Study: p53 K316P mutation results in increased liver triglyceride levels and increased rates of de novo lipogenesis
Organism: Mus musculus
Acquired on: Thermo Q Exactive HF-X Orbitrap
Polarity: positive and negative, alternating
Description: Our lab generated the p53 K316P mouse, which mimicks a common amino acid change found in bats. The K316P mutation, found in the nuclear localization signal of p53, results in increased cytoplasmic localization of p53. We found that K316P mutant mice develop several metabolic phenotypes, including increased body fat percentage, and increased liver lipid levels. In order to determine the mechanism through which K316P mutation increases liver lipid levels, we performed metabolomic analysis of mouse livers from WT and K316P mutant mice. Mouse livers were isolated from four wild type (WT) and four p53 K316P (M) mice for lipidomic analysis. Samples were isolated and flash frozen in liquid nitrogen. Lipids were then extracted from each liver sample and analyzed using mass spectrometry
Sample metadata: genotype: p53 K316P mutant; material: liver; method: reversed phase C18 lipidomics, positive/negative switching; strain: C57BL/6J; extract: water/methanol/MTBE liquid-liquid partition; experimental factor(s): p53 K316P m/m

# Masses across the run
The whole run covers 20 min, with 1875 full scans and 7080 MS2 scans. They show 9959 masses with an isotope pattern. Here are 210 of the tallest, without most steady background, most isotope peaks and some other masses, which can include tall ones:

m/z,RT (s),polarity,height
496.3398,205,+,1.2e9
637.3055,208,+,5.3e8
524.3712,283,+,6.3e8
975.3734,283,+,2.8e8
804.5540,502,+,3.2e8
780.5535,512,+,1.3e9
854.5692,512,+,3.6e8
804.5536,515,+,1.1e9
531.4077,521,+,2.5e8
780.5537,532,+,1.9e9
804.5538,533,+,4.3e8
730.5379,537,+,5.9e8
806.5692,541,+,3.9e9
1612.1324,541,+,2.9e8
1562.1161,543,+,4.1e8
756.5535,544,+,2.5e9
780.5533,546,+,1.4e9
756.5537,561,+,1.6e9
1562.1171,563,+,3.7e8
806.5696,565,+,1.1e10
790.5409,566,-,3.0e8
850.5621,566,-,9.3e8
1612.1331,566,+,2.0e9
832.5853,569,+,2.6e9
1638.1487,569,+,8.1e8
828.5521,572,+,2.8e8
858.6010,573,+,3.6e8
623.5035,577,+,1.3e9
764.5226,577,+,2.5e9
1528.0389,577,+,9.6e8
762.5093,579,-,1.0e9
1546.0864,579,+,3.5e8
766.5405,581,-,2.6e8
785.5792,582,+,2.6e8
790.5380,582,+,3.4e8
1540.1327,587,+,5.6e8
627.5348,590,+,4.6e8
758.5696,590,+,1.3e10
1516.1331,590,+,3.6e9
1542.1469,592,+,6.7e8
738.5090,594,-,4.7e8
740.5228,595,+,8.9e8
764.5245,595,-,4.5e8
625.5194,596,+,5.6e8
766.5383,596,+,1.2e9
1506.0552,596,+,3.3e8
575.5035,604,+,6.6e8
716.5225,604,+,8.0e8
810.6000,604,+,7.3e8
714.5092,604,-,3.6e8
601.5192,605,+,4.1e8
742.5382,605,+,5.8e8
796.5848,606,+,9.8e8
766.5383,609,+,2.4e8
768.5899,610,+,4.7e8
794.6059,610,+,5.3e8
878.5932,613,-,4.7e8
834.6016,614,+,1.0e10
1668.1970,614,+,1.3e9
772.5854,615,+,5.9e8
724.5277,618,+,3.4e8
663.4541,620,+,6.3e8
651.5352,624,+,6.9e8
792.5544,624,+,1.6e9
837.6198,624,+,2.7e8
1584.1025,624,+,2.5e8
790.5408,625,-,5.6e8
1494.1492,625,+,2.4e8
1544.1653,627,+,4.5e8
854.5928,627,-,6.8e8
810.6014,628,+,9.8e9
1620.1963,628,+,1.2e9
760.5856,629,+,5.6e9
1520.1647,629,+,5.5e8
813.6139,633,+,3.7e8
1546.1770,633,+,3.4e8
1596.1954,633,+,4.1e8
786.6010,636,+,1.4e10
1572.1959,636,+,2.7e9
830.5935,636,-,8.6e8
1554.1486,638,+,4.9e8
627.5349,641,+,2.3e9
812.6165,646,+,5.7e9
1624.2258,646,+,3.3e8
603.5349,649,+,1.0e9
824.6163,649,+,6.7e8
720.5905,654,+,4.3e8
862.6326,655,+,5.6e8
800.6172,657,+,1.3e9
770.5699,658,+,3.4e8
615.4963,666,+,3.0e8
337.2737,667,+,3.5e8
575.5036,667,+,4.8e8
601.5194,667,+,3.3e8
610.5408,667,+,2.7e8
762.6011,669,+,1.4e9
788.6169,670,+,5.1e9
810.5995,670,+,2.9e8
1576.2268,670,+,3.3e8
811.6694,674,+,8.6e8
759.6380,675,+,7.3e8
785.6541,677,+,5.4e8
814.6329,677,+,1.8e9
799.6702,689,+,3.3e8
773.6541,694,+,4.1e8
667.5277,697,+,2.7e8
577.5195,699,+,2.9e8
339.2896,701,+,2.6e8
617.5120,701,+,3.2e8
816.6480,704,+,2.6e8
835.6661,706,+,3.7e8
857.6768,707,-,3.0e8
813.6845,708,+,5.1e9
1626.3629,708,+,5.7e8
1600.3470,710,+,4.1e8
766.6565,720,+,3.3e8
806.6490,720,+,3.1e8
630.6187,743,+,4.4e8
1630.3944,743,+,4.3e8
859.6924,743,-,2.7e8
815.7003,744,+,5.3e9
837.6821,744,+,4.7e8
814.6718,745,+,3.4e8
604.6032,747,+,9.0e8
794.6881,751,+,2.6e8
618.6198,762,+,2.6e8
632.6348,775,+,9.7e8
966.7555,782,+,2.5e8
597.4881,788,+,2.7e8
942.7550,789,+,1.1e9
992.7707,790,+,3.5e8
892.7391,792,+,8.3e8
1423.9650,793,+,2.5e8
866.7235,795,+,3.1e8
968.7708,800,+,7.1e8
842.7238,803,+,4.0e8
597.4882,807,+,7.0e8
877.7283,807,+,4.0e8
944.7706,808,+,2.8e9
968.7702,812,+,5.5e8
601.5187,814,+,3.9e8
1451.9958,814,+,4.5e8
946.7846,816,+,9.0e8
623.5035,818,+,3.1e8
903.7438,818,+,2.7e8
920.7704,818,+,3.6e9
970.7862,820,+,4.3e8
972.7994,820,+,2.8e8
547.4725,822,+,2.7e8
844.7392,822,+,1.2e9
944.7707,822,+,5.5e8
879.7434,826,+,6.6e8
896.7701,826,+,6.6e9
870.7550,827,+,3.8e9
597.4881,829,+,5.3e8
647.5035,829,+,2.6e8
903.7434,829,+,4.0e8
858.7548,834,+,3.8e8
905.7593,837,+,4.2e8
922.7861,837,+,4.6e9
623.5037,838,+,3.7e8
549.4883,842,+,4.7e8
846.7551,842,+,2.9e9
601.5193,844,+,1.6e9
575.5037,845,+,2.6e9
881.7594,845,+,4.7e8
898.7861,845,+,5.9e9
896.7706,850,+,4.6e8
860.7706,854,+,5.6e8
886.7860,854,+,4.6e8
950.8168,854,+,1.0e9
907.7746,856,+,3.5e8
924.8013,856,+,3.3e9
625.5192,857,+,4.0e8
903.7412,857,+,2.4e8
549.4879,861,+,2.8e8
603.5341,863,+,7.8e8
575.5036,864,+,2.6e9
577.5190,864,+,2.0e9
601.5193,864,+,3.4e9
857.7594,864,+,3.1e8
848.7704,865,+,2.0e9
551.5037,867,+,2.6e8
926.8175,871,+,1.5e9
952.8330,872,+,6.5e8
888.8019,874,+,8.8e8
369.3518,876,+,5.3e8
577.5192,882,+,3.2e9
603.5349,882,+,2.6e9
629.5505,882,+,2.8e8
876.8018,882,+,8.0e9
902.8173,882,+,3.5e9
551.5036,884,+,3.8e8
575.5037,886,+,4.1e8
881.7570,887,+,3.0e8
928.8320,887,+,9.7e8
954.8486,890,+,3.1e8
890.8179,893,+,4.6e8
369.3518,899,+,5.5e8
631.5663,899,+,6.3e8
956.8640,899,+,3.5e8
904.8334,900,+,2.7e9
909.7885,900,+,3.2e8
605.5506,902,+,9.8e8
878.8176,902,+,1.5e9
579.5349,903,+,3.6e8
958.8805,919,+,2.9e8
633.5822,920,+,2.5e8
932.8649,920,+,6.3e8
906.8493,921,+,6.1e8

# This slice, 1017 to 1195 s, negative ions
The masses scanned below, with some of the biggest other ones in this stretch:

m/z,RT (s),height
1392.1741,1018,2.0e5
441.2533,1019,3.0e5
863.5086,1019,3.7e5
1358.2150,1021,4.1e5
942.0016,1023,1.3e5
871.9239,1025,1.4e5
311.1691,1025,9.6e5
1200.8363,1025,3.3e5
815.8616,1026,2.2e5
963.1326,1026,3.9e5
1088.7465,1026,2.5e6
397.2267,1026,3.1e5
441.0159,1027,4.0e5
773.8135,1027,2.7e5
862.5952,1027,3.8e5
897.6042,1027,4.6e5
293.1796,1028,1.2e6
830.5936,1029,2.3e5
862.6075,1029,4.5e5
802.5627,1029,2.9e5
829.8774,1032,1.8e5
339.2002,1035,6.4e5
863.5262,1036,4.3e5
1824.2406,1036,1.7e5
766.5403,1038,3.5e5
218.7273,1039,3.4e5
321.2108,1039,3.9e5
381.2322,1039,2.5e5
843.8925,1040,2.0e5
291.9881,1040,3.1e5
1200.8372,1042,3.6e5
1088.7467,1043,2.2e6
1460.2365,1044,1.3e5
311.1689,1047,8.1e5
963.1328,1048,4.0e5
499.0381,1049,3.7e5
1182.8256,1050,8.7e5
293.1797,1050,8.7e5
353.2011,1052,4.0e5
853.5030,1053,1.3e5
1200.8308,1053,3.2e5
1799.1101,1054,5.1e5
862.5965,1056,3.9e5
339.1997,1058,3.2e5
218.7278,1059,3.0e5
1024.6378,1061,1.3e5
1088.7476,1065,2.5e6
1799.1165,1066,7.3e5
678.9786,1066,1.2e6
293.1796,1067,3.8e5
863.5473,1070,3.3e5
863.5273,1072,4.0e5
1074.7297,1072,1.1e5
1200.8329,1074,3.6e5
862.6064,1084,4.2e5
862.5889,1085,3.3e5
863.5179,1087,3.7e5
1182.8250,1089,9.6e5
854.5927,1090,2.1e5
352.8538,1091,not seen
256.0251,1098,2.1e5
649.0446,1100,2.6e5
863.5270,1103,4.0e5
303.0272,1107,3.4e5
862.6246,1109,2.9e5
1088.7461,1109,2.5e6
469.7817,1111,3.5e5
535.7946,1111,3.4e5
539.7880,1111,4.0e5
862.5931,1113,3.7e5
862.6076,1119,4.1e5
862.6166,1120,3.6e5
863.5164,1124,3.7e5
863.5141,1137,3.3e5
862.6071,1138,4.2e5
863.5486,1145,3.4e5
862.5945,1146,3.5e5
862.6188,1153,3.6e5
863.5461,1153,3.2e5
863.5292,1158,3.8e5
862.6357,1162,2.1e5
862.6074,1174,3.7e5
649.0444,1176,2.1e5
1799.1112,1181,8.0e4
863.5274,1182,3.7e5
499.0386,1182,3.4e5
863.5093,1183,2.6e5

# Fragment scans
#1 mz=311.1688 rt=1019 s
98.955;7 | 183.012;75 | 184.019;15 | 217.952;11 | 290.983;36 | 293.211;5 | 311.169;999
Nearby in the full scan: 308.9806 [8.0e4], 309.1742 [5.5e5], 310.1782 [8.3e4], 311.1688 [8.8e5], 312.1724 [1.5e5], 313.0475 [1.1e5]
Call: Composition C17H27O3S-; not identified further.

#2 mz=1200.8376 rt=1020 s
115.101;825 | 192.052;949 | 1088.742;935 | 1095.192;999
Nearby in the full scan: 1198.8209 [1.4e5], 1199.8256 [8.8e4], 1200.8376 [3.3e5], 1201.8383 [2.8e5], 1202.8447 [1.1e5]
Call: Ion formula probably C62H110N11O12-. Estimated probability 0.81.
Peak formulas, by exact mass: 192.052 C6H10NO6-

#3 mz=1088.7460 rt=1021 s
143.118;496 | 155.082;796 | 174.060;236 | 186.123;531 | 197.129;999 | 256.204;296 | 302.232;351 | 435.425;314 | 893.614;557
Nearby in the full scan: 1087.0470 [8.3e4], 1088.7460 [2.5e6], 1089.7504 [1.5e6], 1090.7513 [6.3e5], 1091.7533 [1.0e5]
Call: Ion formula probably C55H98N11O11-. A better scan would help confirm this. Estimated probability 0.69.
Possible structures for C55H99N11O11 [M-H]- (probability): CCC1NC(=O)CN(C)C(=O)C(C(C)C)N(C)C(=O)C(CC(C)C)N(C)C(=O)C(CC(C)C)N(C)C(=O)C(C)NC(=O)C(C)NC(=O)C(CC(C)C)N(C)C(=O)C(C(C)C)NC(=O)C(CC(C)C)N(C)C(=O)CN(C)C1=O, p=18%; something else, p=82%
Peak formulas, by exact mass: 155.082 C5H9N5O-•; 197.129 C8H15N5O-•; 256.204 C13H26N3O2-; 302.232 C12H28N7O2-; 435.425 C19H51N10O-

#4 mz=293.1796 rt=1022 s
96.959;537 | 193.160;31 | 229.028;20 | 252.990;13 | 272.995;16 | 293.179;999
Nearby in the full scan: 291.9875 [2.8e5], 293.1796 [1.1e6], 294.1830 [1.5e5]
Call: Ion C14H29O4S-, likely [M-H]- of C14H30O4S; structure open.

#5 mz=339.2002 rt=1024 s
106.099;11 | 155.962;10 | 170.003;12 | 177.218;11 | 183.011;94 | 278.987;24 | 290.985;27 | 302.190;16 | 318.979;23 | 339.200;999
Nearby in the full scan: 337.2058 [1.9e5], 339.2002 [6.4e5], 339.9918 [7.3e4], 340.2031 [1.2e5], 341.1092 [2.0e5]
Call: Ion C19H31O3S-, likely [M-H]- of C19H32O3S; structure open.

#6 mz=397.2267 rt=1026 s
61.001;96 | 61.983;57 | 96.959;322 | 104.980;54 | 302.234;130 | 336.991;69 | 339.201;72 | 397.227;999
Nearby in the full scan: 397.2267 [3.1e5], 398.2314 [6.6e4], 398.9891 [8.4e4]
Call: Ion formula probably C18H37O7S-. This ion alone may not settle the call.

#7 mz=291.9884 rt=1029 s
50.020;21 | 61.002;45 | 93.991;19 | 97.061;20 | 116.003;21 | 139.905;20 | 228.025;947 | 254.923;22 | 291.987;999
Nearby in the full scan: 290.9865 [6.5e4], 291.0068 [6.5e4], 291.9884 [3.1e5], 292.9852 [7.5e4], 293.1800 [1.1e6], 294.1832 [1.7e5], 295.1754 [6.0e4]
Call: Ion C8H4F6NO2S-, likely [M-H]- of C8H5F6NO2S; structure open. A better scan would help confirm this. Estimated probability 0.88.
Possible structures for C8H5F6NO2S [M-H]- (probability): 3,5-bis(trifluoromethyl)benzenesulfonamide, NS(=O)(=O)c1cc(C(F)(F)F)cc(C(F)(F)F)c1, p=18%; 2,5-bis(trifluoromethyl)benzenesulfonamide, NS(=O)(=O)c1cc(C(F)(F)F)ccc1C(F)(F)F, p=5%; 2,4-bis(trifluoromethyl)benzenesulfonamide, NS(=O)(=O)c1ccc(C(F)(F)F)cc1C(F)(F)F, p=4%; something else, p=73%
Peak formulas, by exact mass: 228.025 C8H4F6N- (O2S lost); 291.987 C8H4F6NO2S- precursor

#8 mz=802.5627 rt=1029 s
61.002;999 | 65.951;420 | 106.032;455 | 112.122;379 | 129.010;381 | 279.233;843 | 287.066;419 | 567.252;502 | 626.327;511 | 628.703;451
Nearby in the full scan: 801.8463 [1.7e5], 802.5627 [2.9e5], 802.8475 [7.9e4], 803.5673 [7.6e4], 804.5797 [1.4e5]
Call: Ion formula probably C43H81NO10P-. Much of the strong signal is not assigned to this ion.

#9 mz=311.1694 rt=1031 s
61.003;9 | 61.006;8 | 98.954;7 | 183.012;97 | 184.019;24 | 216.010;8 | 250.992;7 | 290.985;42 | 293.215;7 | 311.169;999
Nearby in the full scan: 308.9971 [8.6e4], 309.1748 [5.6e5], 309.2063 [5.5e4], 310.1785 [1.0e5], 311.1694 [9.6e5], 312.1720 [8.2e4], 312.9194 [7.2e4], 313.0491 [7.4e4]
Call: Composition C17H27O3S-; not identified further.

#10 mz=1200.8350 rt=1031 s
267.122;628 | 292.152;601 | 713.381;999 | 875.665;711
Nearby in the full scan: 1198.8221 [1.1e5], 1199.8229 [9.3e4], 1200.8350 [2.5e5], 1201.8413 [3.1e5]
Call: [M-H]- of C62H111N11O12; a weak lead is CC=CCC(C)C(O)C1C(=O)NC(CC)C(=O)N(C)CC(=O)N(C)C(C(C)CC)C(=O)NC(C(C)C)C(=O)N(C)C(CC(C)C)C(=O)NC(C)C(=O)NC(C)C(=O)N(C)C(CC(C)C)C(=O)N(C)C(CC(C)C)C(=O)N(C)C(C(C)C)C(=O)N1C or something close to it. Estimated probability 0.52.
Peak formulas, by exact mass: 267.122 C10H15N6O3-; 292.152 C11H22N3O6-; 713.381 C37H53N4O10-

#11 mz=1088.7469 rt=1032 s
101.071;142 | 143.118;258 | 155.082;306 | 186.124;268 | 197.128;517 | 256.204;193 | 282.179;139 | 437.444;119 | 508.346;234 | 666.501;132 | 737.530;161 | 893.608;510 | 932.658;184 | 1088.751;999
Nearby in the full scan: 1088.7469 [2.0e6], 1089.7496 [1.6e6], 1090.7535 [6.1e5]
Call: Ion formula probably C55H98N11O11-. Estimated probability 0.70.
Possible structures for C55H99N11O11 [M-H]- (probability): CCC1NC(=O)CN(C)C(=O)C(C(C)C)N(C)C(=O)C(CC(C)C)N(C)C(=O)C(CC(C)C)N(C)C(=O)C(C)NC(=O)C(C)NC(=O)C(CC(C)C)N(C)C(=O)C(C(C)C)NC(=O)C(CC(C)C)N(C)C(=O)CN(C)C1=O, p=28%; something else, p=72%
Peak formulas, by exact mass: 155.082 C5H9N5O-•; 256.204 C13H26N3O2-; 282.179 C9H24N5O5-; 1088.751 C55H98N11O11- precursor

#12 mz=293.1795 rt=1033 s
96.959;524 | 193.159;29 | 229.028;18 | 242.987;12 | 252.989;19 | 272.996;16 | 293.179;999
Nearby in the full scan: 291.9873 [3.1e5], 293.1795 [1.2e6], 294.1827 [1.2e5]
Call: Ion C14H29O4S-, likely [M-H]- of C14H30O4S; structure open.

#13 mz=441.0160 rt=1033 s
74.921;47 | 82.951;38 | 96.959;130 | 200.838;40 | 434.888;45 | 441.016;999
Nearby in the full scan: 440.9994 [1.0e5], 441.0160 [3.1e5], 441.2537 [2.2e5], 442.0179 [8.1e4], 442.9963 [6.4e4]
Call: Likely inorganic or metal-containing ion. Estimated probability 0.65. The spectrum may be mixed.

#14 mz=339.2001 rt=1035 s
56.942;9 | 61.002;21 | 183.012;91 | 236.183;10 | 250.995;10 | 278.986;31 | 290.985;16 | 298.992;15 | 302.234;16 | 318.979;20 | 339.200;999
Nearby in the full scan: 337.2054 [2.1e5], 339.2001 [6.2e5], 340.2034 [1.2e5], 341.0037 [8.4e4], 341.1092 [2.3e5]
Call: Ion C19H31O3S-, likely [M-H]- of C19H32O3S; structure open.

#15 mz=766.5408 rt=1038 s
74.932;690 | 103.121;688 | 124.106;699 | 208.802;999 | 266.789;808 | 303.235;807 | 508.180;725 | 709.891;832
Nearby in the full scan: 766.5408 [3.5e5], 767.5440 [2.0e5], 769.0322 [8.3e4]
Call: Ion formula probably C43H77NO8P-. Much of the strong signal is not assigned to this ion.

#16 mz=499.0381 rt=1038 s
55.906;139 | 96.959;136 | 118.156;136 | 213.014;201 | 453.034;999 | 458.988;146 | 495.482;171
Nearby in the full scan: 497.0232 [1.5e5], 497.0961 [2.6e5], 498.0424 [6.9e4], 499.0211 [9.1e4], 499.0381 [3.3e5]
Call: Neutral losses: CH2O2 to 453.034. Ranked ion formulas (unconfirmed): C24H20BrO7- 0.09.

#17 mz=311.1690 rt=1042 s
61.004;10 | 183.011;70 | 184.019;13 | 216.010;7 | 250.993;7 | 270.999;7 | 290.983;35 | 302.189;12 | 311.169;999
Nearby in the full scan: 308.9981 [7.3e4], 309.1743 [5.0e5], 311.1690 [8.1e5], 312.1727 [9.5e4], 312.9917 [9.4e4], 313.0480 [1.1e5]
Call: Composition C17H27O3S-; not identified further. A better scan would help confirm this.

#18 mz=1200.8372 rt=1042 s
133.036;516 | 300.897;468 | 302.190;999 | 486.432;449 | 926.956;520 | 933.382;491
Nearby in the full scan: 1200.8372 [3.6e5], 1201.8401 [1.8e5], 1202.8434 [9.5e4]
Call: Ion C62H110N11O12-, likely [M-H]- of C62H111N11O12; structure open.

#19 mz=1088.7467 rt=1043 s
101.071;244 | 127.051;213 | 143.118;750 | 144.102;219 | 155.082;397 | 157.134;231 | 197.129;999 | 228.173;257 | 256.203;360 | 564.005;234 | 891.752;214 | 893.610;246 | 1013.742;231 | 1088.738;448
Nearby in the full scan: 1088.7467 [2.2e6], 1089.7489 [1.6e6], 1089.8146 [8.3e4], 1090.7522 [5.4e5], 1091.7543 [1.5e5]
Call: Ion formula probably C55H98N11O11-. A better scan would help confirm this. Estimated probability 0.69.
Possible structures for C55H99N11O11 [M-H]- (probability): CCC1NC(=O)CN(C)C(=O)C(C(C)C)N(C)C(=O)C(CC(C)C)N(C)C(=O)C(CC(C)C)N(C)C(=O)C(C)NC(=O)C(C)NC(=O)C(CC(C)C)N(C)C(=O)C(C(C)C)NC(=O)C(CC(C)C)N(C)C(=O)CN(C)C1=O, p=18%; something else, p=82%
Peak formulas, by exact mass: 155.082 C5H9N5O-•; 197.129 C8H15N5O-•; 228.173 C11H22N3O2-; 893.610 C45H81N8O10-; 1088.738 C55H98N11O11- precursor

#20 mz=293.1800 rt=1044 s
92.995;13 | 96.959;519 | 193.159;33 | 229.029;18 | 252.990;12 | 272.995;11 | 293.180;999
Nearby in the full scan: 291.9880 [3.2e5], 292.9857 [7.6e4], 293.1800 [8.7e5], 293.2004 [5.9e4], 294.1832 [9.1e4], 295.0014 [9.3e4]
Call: Ion C14H29O4S-, likely [M-H]- of C14H30O4S; structure open.

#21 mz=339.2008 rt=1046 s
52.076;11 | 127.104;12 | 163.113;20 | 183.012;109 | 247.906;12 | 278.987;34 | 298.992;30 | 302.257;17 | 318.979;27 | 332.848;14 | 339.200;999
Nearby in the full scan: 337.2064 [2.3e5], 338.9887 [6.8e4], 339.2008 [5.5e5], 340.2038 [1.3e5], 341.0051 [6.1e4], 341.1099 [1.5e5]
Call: Ion C19H31O3S-, likely [M-H]- of C19H32O3S; structure open.

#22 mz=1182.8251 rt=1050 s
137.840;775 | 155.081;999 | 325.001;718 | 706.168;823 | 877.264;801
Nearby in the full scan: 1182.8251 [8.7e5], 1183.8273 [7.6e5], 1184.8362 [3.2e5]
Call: Ion formula probably C62H108N11O11-. This ion alone may not settle the call.

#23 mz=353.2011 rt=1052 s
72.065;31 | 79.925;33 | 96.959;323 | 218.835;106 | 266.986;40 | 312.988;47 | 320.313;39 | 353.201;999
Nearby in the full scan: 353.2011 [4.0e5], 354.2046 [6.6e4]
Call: Composition C16H33O6S-; not identified further. This ion alone may not settle the call.

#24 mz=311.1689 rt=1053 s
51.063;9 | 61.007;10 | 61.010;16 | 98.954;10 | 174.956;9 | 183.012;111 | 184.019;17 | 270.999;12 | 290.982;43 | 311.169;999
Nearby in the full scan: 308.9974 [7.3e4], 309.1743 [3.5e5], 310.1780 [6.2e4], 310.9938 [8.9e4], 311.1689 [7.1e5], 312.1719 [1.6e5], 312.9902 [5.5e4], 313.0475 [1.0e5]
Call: Composition C17H27O3S-; not identified further.

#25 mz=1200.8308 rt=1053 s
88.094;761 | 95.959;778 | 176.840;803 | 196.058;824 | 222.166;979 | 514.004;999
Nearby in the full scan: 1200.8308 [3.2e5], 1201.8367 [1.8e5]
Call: Ion formula probably C62H110N11O12-. A better scan would help confirm this.

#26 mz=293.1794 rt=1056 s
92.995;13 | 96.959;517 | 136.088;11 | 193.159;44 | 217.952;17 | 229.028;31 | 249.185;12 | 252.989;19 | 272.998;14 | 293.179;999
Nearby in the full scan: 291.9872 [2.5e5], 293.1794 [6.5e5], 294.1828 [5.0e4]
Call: Ion C14H29O4S-, likely [M-H]- of C14H30O4S; structure open.

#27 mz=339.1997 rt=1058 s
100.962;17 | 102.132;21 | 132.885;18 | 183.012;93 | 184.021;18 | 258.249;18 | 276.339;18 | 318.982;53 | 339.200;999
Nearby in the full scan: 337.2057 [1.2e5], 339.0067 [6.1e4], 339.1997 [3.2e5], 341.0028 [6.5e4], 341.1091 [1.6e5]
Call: Ion formula probably C19H31O3S-. A better scan would help confirm this.

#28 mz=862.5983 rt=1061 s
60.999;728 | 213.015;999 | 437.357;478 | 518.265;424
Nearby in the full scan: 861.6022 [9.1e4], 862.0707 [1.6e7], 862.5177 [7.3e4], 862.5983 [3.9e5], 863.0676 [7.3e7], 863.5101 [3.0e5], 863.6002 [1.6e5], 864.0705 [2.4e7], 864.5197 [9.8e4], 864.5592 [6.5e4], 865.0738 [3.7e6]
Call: Ion formula probably C49H85NO9P-. The spectrum may be mixed.

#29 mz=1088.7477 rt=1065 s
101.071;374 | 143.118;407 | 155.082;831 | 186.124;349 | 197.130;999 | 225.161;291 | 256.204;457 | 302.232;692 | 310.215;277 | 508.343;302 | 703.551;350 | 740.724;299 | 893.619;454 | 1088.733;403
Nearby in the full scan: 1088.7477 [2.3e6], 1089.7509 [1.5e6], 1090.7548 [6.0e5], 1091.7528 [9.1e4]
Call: Ion formula probably C55H98N11O11-. A better scan would help confirm this. Estimated probability 0.69.
Possible structures for C55H99N11O11 [M-H]- (probability): CCC1NC(=O)CN(C)C(=O)C(C(C)C)N(C)C(=O)C(CC(C)C)N(C)C(=O)C(CC(C)C)N(C)C(=O)C(C)NC(=O)C(C)NC(=O)C(CC(C)C)N(C)C(=O)C(C(C)C)NC(=O)C(CC(C)C)N(C)C(=O)CN(C)C1=O, p=18%; something else, p=82%
Peak formulas, by exact mass: 155.082 C5H9N5O-•; 197.130 C10H17N2O2-; 225.161 C12H21N2O2-; 256.204 C13H26N3O2-; 302.232 C12H28N7O2-; 310.215 C16H28N3O3-

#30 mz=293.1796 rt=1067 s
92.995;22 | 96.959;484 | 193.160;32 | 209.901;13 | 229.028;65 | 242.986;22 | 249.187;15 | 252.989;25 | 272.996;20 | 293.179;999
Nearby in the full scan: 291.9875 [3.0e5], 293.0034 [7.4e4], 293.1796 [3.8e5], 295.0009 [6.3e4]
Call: Ion C14H29O4S-, likely [M-H]- of C14H30O4S; structure open.

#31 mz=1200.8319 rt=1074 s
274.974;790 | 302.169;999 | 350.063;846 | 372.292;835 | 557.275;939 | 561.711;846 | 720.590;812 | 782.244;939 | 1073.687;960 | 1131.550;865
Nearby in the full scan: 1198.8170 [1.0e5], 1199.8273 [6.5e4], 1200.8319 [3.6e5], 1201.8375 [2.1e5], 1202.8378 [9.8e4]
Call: Ion formula probably C62H110N11O12-. Estimated probability 0.66.
Peak formulas, by exact mass: 372.292 C24H38NO2-; 1073.687 C53H91N11O12-•

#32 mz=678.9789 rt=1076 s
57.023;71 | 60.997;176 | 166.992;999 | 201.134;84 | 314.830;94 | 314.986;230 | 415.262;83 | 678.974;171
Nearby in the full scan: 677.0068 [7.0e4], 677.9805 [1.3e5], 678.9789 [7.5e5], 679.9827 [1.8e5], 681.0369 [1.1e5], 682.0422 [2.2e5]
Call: Ranked ion formulas (unconfirmed): C17H16N2O25P- 0.08.

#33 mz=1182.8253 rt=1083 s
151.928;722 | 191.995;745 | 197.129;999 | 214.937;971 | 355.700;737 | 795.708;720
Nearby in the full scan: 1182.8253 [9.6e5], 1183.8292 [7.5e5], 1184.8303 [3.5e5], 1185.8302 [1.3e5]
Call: Ion formula probably C62H108N11O11-. This ion alone may not settle the call. Estimated probability 0.75.
Peak formulas, by exact mass: 197.129 C8H15N5O-•

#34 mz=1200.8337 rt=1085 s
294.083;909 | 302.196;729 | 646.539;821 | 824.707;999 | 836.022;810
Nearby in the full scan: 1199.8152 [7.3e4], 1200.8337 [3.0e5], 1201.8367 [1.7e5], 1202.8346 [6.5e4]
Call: [M-H]- of C62H111N11O12; a weak lead is CC=CCC(C)C(O)C1C(=O)NC(CC)C(=O)N(C)CC(=O)N(C)C(C(C)CC)C(=O)NC(C(C)C)C(=O)N(C)C(CC(C)C)C(=O)NC(C)C(=O)NC(C)C(=O)N(C)C(CC(C)C)C(=O)N(C)C(CC(C)C)C(=O)N(C)C(C(C)C)C(=O)N1C or something close to it. Estimated probability 0.51.
Peak formulas, by exact mass: 294.083 C10H16NO9-; 302.196 C11H24N7O3-

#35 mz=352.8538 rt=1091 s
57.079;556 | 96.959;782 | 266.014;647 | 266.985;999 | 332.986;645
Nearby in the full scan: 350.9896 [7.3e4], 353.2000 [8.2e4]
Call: Likely inorganic or metal-containing ion. Estimated probability 0.65.

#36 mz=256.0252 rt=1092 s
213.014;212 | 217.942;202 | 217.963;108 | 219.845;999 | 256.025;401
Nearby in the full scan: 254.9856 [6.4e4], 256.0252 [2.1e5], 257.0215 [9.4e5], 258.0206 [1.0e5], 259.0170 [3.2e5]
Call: Likely inorganic or metal-containing ion. Estimated probability 0.80.

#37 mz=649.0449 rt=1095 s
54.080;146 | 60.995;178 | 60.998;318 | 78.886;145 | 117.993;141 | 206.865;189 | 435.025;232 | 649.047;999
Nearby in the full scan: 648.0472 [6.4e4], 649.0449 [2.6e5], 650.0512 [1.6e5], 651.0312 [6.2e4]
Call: Likely inorganic or metal-containing ion. A better scan would help confirm this. Estimated probability 0.78.

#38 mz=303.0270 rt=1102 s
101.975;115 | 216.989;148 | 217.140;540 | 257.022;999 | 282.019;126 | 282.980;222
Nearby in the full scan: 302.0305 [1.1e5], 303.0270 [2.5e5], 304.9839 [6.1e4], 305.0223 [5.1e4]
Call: Likely inorganic or metal-containing ion. A better scan would help confirm this. Estimated probability 0.78.

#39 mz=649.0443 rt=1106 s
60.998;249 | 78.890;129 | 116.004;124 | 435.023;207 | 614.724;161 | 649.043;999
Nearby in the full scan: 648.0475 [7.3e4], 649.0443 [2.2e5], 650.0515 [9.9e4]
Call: Likely inorganic or metal-containing ion. A better scan would help confirm this. Estimated probability 0.78.

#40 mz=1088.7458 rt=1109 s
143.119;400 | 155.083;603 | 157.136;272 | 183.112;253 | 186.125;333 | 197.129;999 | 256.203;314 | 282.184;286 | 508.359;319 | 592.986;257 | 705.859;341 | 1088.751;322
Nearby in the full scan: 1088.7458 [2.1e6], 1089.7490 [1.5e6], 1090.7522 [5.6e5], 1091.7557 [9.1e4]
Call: Ion formula probably C55H98N11O11-. A better scan would help confirm this. Estimated probability 0.70.
Possible structures for C55H99N11O11 [M-H]- (probability): CCC1NC(=O)CN(C)C(=O)C(C(C)C)N(C)C(=O)C(CC(C)C)N(C)C(=O)C(CC(C)C)N(C)C(=O)C(C)NC(=O)C(C)NC(=O)C(CC(C)C)N(C)C(=O)C(C(C)C)NC(=O)C(CC(C)C)N(C)C(=O)CN(C)C1=O, p=10%; something else, p=90%
Peak formulas, by exact mass: 143.119 C7H15N2O-; 155.083 C7H11N2O2-; 157.136 C8H17N2O-; 186.125 C8H16N3O2-; 197.129 C10H17N2O2-; 256.203 C13H26N3O2-; 1088.751 C55H98N11O11- precursor

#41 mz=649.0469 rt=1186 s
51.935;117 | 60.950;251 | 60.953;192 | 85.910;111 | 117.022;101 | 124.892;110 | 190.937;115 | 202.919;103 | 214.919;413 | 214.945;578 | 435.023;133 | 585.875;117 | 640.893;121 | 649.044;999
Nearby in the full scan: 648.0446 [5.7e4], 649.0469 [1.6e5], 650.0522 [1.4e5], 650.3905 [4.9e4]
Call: Likely inorganic or metal-containing ion. Estimated probability 0.65.

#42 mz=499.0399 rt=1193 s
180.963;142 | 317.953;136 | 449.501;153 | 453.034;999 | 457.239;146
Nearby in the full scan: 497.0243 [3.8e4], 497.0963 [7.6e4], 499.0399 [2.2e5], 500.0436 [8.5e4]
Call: Neutral losses: CH2O2 to 453.034. Ranked ion formulas (unconfirmed): C18H16N2O13P- 0.08.

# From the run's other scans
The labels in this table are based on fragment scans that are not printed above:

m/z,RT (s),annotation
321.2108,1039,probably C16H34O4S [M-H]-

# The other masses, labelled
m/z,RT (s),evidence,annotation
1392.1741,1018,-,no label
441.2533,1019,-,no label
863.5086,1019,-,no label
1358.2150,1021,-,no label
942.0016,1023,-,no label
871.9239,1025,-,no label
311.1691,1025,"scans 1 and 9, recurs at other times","probably C17H27O3S- (perhaps background, or a peak's tail)"
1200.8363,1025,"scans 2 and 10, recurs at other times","tentatively CC=CCC(C)C(O)C1C(=O)NC(CC)C(=O)N(C)CC(=O)N(C)C(C(C)CC)C(=O)NC(C(C)C)C(=O)N(C)C(CC(C)C)C(=O)NC(C)C(=O)NC(C)C(=O)N(C)C(CC(C)C)C(=O)N(C)C(CC(C)C)C(=O)N(C)C(C(C)C)C(=O)N1C or an isomer, C62H111N11O12 [M-H]- (perhaps background, or a peak's tail)"
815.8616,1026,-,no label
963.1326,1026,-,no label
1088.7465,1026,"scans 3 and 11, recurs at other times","tentatively C55H98N11O11- (perhaps background, or a peak's tail)"
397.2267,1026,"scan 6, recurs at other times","tentatively C18H37O7S- (perhaps background, or a peak's tail)"
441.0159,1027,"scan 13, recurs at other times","probably an inorganic or metal-containing ion (perhaps background, or a peak's tail)"
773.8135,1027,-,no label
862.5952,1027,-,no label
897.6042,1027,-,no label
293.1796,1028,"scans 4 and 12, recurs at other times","probably C14H30O4S [M-H]- (perhaps background, or a peak's tail)"
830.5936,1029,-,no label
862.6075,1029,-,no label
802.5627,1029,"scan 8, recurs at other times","tentatively C43H81NO10P- (the spectrum may be mixed) (perhaps background, or a peak's tail)"
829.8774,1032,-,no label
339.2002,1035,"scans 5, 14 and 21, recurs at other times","probably C19H32O3S [M-H]- (perhaps background, or a peak's tail)"
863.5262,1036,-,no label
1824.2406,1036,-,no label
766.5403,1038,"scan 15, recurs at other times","tentatively C43H77NO8P- (the spectrum may be mixed) (perhaps background, or a peak's tail)"
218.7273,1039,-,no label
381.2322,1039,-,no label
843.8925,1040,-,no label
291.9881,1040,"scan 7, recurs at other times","probably C8H5F6NO2S [M-H]- (perhaps background, or a peak's tail)"
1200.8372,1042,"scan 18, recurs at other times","probably C62H111N11O12 [M-H]- (perhaps background, or a peak's tail)"
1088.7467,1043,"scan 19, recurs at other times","tentatively C55H98N11O11- (perhaps background, or a peak's tail)"
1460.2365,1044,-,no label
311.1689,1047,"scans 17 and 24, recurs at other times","probably C17H27O3S- (perhaps background, or a peak's tail)"
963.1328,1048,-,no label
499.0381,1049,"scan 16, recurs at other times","no label (perhaps background, or a peak's tail)"
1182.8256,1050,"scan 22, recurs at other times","tentatively C62H108N11O11- (perhaps background, or a peak's tail)"
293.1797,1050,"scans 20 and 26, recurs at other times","probably C14H30O4S [M-H]- (perhaps background, or a peak's tail)"
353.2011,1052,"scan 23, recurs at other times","probably C16H33O6S- (perhaps background, or a peak's tail)"
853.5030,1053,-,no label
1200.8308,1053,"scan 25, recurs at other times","tentatively C62H110N11O12- (perhaps background, or a peak's tail)"
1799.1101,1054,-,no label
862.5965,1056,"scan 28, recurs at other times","tentatively C49H85NO9P- (the spectrum may be mixed) (perhaps background, or a peak's tail)"
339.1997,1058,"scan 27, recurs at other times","tentatively C19H31O3S- (perhaps background, or a peak's tail)"
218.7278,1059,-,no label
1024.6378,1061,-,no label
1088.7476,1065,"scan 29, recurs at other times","tentatively C55H98N11O11- (perhaps background, or a peak's tail)"
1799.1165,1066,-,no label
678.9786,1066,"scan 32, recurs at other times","no label (perhaps background, or a peak's tail)"
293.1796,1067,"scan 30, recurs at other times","probably C14H30O4S [M-H]- (perhaps background, or a peak's tail)"
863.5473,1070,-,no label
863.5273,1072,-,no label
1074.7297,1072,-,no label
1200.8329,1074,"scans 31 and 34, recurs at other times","tentatively CC=CCC(C)C(O)C1C(=O)NC(CC)C(=O)N(C)CC(=O)N(C)C(C(C)CC)C(=O)NC(C(C)C)C(=O)N(C)C(CC(C)C)C(=O)NC(C)C(=O)NC(C)C(=O)N(C)C(CC(C)C)C(=O)N(C)C(CC(C)C)C(=O)N(C)C(C(C)C)C(=O)N1C or an isomer, C62H111N11O12 [M-H]- (perhaps background, or a peak's tail)"
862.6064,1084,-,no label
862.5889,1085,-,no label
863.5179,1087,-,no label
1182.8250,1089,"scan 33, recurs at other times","tentatively C62H108N11O11- (perhaps background, or a peak's tail)"
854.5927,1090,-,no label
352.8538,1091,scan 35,"probably an inorganic or metal-containing ion (not in the survey scan, so doubtful)"
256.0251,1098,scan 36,probably an inorganic or metal-containing ion
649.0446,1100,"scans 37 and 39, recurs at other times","probably an inorganic or metal-containing ion (perhaps background, or a peak's tail)"
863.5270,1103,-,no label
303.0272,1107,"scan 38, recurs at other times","probably an inorganic or metal-containing ion (perhaps background, or a peak's tail)"
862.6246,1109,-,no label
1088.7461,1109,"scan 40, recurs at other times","tentatively C55H98N11O11- (perhaps background, or a peak's tail)"
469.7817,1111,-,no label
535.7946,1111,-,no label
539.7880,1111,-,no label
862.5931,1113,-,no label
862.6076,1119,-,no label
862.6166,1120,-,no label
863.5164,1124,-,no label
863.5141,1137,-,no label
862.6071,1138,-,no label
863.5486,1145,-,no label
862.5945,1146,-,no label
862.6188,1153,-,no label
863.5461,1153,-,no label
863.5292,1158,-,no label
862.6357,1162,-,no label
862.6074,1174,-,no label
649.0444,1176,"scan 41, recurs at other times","probably an inorganic or metal-containing ion (perhaps background, or a peak's tail)"
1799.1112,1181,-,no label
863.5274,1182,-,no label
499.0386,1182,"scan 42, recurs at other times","no label (perhaps background, or a peak's tail)"
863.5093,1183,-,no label